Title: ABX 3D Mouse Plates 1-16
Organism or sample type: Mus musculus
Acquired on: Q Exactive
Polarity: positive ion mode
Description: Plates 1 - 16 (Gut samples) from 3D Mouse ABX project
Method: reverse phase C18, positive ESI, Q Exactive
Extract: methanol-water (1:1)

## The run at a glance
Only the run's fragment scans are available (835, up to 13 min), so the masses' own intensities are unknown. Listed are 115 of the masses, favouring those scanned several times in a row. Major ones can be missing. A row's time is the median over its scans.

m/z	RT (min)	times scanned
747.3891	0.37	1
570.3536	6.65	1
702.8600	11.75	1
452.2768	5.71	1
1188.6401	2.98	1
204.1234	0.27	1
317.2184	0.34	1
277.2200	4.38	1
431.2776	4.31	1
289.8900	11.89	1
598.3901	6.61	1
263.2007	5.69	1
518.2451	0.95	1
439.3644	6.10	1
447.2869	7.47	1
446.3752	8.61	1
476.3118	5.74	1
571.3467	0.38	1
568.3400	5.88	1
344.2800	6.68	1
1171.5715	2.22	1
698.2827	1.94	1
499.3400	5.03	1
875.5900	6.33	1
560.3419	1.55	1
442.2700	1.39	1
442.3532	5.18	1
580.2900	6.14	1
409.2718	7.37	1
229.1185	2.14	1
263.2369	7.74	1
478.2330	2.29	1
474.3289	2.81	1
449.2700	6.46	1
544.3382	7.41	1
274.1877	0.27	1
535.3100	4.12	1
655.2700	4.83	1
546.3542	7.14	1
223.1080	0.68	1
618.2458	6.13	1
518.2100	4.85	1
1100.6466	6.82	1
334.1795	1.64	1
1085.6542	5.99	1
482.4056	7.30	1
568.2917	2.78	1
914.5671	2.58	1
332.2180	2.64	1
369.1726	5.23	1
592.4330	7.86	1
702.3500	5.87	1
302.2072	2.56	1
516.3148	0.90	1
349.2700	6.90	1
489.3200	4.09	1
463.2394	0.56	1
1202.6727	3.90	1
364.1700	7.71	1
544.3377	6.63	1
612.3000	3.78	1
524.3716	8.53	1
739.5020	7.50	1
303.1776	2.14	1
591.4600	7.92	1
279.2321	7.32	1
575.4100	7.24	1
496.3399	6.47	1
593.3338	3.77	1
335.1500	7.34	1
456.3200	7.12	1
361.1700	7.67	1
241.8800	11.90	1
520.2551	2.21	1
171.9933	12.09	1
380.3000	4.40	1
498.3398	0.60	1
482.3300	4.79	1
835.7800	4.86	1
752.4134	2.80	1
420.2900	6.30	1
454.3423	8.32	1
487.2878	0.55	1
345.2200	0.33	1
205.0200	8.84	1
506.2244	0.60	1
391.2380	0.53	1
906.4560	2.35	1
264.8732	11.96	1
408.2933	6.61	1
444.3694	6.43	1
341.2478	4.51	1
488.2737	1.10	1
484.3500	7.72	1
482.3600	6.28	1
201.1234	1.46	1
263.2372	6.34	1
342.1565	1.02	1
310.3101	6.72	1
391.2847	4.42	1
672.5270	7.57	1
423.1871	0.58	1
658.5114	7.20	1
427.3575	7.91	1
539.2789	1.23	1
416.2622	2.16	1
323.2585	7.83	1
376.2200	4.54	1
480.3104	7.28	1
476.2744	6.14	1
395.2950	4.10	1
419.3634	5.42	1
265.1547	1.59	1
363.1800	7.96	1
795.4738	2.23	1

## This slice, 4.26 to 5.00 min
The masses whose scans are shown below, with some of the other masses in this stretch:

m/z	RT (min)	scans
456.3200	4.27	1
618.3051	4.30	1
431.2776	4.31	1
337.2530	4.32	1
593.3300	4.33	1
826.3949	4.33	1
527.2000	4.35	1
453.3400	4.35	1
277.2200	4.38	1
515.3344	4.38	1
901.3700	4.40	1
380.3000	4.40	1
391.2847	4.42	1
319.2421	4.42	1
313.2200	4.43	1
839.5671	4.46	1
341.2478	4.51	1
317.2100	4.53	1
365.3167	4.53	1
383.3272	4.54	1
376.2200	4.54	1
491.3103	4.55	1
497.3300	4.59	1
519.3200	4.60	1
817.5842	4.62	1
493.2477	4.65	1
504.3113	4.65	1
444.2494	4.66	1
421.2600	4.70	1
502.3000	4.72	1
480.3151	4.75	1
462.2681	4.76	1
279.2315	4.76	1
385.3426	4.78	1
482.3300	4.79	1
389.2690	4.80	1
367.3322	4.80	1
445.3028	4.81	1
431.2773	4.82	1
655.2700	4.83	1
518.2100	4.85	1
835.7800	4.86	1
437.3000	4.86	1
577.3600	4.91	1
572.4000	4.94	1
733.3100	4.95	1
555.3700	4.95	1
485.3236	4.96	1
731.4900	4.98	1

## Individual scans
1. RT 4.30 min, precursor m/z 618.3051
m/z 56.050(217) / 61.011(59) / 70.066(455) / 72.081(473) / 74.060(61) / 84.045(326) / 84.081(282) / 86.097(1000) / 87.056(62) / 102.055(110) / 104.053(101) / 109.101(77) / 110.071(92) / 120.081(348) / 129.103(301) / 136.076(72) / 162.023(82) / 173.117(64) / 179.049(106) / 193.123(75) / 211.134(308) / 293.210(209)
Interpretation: Ion C28H48N3O10S+, likely [M+H]+ of C28H47N3O10S; structure open. A better scan would help confirm this. (p = 0.79).
Ranked candidates for C28H47N3O10S [M+H]+: CCCCCC(O)C(C=CC(=O)CCCCCCCC(=O)O)SCC(NC(=O)CCC(N)C(=O)O)C(=O)NCC(=O)O (in silico) 0.10; not listed 0.90
Peak assignments: 293.210 C16H27N3O2+•; 211.134 C12H19O3+; 193.123 C12H17O2+; 173.117 C9H17O3+; 162.023 C5H8NO3S+; 136.076 C8H10NO+; 129.103 C6H13N2O+; 120.081 C8H10N+; 110.071 C5H8N3+; 109.101 C8H13+; 104.053 C4H10NS+; 102.055 C4H8NO2+; 87.056 C3H7N2O+; 86.097 C5H12N+; 84.081 C5H10N+; 84.045 C4H6NO+; 74.060 C3H8NO+; 72.081 C4H10N+; 70.066 C4H8N+; 61.011 C2H5S+; 56.050 C3H6N+

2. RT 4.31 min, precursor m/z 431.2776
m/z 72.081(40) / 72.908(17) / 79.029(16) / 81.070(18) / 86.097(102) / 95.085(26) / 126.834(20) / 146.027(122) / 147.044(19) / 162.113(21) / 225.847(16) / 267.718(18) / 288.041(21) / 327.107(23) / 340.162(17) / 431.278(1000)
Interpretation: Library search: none. No confident formula. Low-mass fragments fit 162.113 C7H16NO3+, 95.085 C7H11+, 86.097 C5H12N+, 81.070 C6H9+, 79.029 C4H3N2+, 72.081 C4H10N+.

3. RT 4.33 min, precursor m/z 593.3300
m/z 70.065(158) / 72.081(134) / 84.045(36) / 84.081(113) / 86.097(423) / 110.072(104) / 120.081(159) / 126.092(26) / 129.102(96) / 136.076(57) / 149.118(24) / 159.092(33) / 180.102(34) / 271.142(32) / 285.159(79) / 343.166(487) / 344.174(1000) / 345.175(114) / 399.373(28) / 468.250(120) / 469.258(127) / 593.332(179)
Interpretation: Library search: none. Tentative formulas, best first: C28H45N6O8+, score 0.11. Low-mass fragments fit 136.076 C8H10NO+, 129.102 C6H13N2O+, 120.081 C8H10N+, 110.072 C5H8N3+, 86.097 C5H12N+, 84.081 C5H10N+, 72.081 C4H10N+, 70.065 C4H8N+.

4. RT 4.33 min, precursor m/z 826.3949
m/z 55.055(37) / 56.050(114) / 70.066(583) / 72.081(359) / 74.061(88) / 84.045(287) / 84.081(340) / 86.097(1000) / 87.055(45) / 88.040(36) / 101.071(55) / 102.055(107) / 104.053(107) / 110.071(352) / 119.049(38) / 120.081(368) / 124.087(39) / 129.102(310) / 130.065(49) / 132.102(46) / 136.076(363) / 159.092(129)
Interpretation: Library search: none. No confident formula. Low-mass fragments fit 159.092 C10H11N2+, 136.076 C8H10NO+, 129.102 C6H13N2O+, 120.081 C8H10N+, 110.071 C5H8N3+, 102.055 C4H8NO2+, 101.071 C4H9N2O+, 86.097 C5H12N+, 84.081 C5H10N+, 84.045 C4H6NO+, 74.061 C3H8NO+, 72.081 C4H10N+, 70.066 C4H8N+, 56.050 C3H6N+.

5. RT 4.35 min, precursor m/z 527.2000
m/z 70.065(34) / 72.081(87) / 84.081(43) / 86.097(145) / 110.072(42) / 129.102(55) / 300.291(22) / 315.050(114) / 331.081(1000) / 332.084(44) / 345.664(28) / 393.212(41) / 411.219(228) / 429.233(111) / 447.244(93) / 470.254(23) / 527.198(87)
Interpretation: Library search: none. No confident formula. Low-mass fragments fit 86.097 C5H12N+, 72.081 C4H10N+.

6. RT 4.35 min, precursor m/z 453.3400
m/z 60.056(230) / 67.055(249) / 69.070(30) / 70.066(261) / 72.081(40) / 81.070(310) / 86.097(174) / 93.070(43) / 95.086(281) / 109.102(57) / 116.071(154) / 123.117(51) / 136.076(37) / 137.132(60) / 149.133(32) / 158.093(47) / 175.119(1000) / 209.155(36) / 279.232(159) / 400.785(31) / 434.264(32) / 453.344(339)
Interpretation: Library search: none. No confident formula. Low-mass fragments fit 137.132 C10H17+, 123.117 C9H15+, 116.071 C5H10NO2+, 109.102 C8H13+, 95.086 C7H11+, 86.097 C5H12N+, 81.070 C6H9+, 70.066 C4H8N+, 67.055 C5H7+.

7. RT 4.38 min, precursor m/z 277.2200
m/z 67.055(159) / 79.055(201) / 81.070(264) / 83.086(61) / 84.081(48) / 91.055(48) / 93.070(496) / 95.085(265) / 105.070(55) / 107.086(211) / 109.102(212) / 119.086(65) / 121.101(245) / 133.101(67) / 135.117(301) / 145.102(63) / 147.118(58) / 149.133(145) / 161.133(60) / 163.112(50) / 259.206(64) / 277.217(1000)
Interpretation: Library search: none. Tentative formulas, best first: C15H33O2S+, score 0.17. Low-mass fragments fit 67.055 C5H7+.

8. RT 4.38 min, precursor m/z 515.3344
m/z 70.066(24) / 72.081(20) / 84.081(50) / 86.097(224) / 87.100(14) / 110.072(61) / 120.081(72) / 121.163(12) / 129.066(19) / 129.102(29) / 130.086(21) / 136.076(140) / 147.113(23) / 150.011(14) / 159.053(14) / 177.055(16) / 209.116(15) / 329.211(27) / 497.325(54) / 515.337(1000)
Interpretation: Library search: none. Tentative formulas, best first: C27H43N6O4+, score 0.30. Neutral losses: H2O to 497.325. Low-mass fragments fit 147.113 C6H15N2O2+, 130.086 C6H12NO2+, 129.102 C6H13N2O+, 129.066 C5H9N2O2+, 120.081 C8H10N+, 110.072 C5H8N3+, 86.097 C5H12N+, 84.081 C5H10N+, 72.081 C4H10N+, 70.066 C4H8N+.

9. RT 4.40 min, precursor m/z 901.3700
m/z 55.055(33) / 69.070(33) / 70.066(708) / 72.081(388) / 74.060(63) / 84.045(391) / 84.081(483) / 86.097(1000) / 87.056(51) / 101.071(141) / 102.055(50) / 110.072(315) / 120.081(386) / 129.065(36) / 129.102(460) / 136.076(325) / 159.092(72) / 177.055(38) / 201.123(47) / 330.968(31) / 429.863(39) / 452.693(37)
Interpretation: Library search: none. No confident formula. Low-mass fragments fit 159.092 C10H11N2+, 136.076 C8H10NO+, 129.102 C6H13N2O+, 120.081 C8H10N+, 110.072 C5H8N3+, 102.055 C4H8NO2+, 101.071 C4H9N2O+, 87.056 C3H7N2O+, 86.097 C5H12N+, 84.081 C5H10N+, 84.045 C4H6NO+, 74.060 C3H8NO+, 72.081 C4H10N+, 70.066 C4H8N+.

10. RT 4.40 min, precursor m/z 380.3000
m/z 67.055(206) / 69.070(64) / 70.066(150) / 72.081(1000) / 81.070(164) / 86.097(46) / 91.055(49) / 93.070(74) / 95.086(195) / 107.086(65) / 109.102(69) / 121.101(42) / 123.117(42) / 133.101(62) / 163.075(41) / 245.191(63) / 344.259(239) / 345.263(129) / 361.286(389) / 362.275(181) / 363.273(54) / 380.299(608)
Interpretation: Ion formula probably C22H39N2O3+. What was isolated is the M+1 isotope of that ion. (p = 0.55)

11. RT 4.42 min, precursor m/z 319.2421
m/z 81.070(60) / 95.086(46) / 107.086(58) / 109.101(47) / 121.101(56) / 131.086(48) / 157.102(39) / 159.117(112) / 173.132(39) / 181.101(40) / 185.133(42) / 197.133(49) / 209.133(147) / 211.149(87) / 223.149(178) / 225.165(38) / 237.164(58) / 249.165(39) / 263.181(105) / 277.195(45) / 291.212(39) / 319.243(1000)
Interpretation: Ion formula probably C24H31+. A better scan would help confirm this. (p = 0.74).
Peak assignments: 319.243 C24H31+ precursor; 291.212 C22H27+ (loss of C2H4); 277.195 C21H25+ (loss of C3H6); 263.181 C20H23+ (loss of C4H8); 249.165 C19H21+ (loss of C5H10); 237.164 C18H21+ (loss of C6H10); 225.165 C17H21+ (loss of C7H10); 223.149 C17H19+ (loss of C7H12); 211.149 C16H19+; 209.133 C16H17+; 197.133 C15H17+; 185.133 C14H17+; 181.101 C14H13+; 173.132 C13H17+; 159.117 C12H15+; 157.102 C12H13+; 131.086 C10H11+; 121.101 C9H13+; 109.101 C8H13+; 107.086 C8H11+; 95.086 C7H11+; 81.070 C6H9+

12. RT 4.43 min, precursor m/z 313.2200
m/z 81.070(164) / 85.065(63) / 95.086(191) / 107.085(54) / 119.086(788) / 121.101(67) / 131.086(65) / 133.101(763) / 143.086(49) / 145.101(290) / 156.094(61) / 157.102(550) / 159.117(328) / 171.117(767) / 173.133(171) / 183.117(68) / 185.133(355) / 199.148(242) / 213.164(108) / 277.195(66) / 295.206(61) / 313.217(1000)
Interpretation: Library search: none. Tentative formulas, best first: C18H33O2S+, score 0.14. Low-mass fragments fit 121.101 C9H13+, 107.085 C8H11+, 95.086 C7H11+, 85.065 C5H9O+, 81.070 C6H9+.

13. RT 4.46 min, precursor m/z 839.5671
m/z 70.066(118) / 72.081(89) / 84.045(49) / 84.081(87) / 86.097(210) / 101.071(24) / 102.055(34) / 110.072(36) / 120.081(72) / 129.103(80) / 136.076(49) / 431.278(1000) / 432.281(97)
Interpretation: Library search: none. No confident formula. Low-mass fragments fit 129.103 C6H13N2O+, 120.081 C8H10N+, 86.097 C5H12N+, 84.081 C5H10N+, 72.081 C4H10N+, 70.066 C4H8N+.

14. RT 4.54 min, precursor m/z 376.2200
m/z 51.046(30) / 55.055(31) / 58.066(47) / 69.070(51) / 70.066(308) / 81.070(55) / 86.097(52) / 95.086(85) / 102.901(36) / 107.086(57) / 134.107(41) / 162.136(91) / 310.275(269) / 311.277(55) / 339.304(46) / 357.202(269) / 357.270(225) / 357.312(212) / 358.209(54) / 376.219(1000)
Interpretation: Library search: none. No confident formula. Neutral losses: H2O to 358.209. Low-mass fragments fit 107.086 C8H11+, 95.086 C7H11+, 86.097 C5H12N+, 81.070 C6H9+, 70.066 C4H8N+, 69.070 C5H9+, 58.066 C3H8N+, 55.055 C4H7+.

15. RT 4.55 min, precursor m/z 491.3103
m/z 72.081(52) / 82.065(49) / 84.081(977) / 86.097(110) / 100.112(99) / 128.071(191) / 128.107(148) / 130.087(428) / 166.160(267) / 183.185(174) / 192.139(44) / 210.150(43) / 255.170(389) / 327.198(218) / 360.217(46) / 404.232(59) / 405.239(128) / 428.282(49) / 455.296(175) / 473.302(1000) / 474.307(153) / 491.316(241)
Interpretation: Ion formula probably C27H43N2O6+. (p = 0.77).
Peak assignments: 491.316 C27H43N2O6+ precursor; 473.302 C27H41N2O5+ (loss of H2O); 405.239 C22H33N2O5+ (loss of C5H10O); 360.217 C21H30NO4+; 327.198 C21H27O3+; 255.170 C13H23N2O3+; 210.150 C12H20NO2+; 192.139 C12H18NO+; 183.185 C11H23N2+; 166.160 C11H20N+; 130.087 C6H12NO2+; 128.107 C7H14NO+; 128.071 C6H10NO2+; 100.112 C6H14N+; 86.097 C5H12N+; 84.081 C5H10N+; 82.065 C5H8N+; 72.081 C4H10N+

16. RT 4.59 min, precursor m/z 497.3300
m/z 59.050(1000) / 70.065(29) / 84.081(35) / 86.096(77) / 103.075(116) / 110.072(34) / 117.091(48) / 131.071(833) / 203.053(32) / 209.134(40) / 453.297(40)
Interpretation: Ion C24H49O10+, likely [M+H]+ of C24H48O10; structure open. (p = 0.82).
Ranked candidates for C24H48O10 [M+H]+: CC(O)COC(C)COC(C)COC(C)COC(C)COC(C)COC(C)COC(C)C(=O)O (in silico) 0.18; CC(O)COC(C)COC(C)COC(C)C(=O)OC(C)COC(C)COC(C)COC(C)CO 0.05; CC(O)COC(C)COC(C)COC(C)COC(C)COC(C)COC(C)COCCC(=O)O 0.04; not listed 0.73
Peak assignments: 131.071 C6H11O3+; 117.091 C6H13O2+; 103.075 C5H11O2+; 59.050 C3H7O+

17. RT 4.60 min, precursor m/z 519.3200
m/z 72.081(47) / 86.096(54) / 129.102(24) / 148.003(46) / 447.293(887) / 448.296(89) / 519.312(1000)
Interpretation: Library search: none. No confident formula. Low-mass fragments fit 86.096 C5H12N+, 72.081 C4H10N+.

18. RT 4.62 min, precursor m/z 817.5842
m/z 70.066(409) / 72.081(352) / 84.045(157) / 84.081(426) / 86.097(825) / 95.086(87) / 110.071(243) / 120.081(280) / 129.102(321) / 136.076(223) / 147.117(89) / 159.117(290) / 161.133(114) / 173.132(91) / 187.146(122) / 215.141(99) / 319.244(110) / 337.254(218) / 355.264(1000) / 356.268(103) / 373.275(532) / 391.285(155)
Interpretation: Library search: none. No confident formula. Low-mass fragments fit 173.132 C13H17+, 161.133 C12H17+, 159.117 C12H15+, 147.117 C11H15+, 136.076 C8H10NO+, 129.102 C6H13N2O+, 120.081 C8H10N+, 110.071 C5H8N3+, 95.086 C7H11+, 86.097 C5H12N+, 84.081 C5H10N+, 84.045 C4H6NO+, 72.081 C4H10N+, 70.066 C4H8N+.

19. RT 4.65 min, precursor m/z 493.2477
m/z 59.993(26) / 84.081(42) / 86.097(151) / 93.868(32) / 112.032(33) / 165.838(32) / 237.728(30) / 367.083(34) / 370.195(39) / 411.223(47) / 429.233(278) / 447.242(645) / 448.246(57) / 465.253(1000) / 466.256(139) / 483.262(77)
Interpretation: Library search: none. Tentative formulas, best first: C24H37N4O5S+, score 0.32. Neutral losses: CO to 465.253, CH2O2 to 447.242, CH2O2 + H2O to 429.233. Low-mass fragments fit 86.097 C5H12N+.

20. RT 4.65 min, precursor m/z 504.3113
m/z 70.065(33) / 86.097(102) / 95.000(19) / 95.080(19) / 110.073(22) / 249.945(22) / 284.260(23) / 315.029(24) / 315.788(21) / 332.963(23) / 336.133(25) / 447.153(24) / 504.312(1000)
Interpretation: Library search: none. Tentative formulas, best first: C32H42NO4+, score 0.36. Low-mass fragments fit 86.097 C5H12N+, 70.065 C4H8N+.

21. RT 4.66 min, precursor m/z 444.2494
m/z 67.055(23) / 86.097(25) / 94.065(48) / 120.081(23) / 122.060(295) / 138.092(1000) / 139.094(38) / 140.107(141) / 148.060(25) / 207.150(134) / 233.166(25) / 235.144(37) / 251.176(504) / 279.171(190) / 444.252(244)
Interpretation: Ion formula probably C24H34N3O5+. Another ion of the same compound would help confirm this. (p = 0.58).
Peak assignments: 444.252 C24H34N3O5+ precursor; 279.171 C15H23N2O3+; 251.176 C14H23N2O2+; 207.150 C12H19N2O+; 140.107 C8H14NO+; 138.092 C8H12NO+; 122.060 C7H8NO+; 94.065 C6H8N+

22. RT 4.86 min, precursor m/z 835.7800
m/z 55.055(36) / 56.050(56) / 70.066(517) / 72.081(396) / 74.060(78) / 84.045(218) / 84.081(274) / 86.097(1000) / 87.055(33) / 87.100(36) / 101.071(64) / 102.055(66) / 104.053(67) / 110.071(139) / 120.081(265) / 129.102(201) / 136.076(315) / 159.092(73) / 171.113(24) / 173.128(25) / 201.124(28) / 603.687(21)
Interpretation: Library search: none. No confident formula. Low-mass fragments fit 159.092 C10H11N2+, 136.076 C8H10NO+, 129.102 C6H13N2O+, 120.081 C8H10N+, 110.071 C5H8N3+, 102.055 C4H8NO2+, 101.071 C4H9N2O+, 86.097 C5H12N+, 84.081 C5H10N+, 84.045 C4H6NO+, 74.060 C3H8NO+, 72.081 C4H10N+, 70.066 C4H8N+, 56.050 C3H6N+.

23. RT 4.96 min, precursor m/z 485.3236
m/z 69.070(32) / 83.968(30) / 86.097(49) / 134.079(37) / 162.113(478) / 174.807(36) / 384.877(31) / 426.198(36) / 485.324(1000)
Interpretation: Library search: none. No confident formula. Low-mass fragments fit 162.113 C7H16NO3+, 86.097 C5H12N+, 69.070 C5H9+.

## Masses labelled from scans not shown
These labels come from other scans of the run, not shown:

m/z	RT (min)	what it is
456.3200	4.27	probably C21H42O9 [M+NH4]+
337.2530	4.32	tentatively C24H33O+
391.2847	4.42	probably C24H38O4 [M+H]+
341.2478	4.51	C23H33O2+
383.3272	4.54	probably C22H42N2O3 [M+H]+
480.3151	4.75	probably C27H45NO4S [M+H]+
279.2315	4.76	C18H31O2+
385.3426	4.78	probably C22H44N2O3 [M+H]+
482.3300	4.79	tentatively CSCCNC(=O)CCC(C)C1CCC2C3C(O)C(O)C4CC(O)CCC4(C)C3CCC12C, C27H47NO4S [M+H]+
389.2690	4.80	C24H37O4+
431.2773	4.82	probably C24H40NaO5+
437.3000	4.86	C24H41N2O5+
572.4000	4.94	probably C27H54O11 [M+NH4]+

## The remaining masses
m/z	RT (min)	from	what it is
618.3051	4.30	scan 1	probably C28H47N3O10S [M+H]+
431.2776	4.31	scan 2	unknown
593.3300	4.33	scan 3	unknown
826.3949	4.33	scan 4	unknown
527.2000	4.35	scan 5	unknown
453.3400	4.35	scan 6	unknown
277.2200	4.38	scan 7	unknown
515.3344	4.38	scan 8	unknown
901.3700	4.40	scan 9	unknown
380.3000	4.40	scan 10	perhaps an isotope peak of C22H39N2O3+
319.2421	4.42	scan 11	tentatively C24H31+
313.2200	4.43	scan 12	unknown
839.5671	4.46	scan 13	unknown
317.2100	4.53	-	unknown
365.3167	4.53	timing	probably [M+H-H2O]+ of the molecule that gives 383.3272 (C22H42N2O3)
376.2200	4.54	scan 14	unknown
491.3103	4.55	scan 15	tentatively C27H43N2O6+
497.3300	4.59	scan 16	probably C24H48O10 [M+H]+
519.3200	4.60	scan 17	unknown
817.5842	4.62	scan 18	unknown
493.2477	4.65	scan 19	unknown
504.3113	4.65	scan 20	unknown
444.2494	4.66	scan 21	tentatively C24H34N3O5+
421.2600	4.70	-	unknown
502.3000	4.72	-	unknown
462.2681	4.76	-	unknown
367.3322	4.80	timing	probably [M+H-H2O]+ of the molecule that gives 385.3426 (C22H44N2O3)
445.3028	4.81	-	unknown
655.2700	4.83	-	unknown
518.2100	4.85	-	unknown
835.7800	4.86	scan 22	unknown
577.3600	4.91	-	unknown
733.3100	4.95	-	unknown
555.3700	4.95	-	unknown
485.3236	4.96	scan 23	unknown
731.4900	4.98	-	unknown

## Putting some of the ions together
- At 4.54 min, 2 masses probably come from one molecule, C22H42N2O3: 383.3272 [M+H]+ and 365.3167 [M+H-H2O]+.
- At 4.78 min, 2 masses probably come from one molecule, C22H44N2O3: 385.3426 [M+H]+ and 367.3322 [M+H-H2O]+.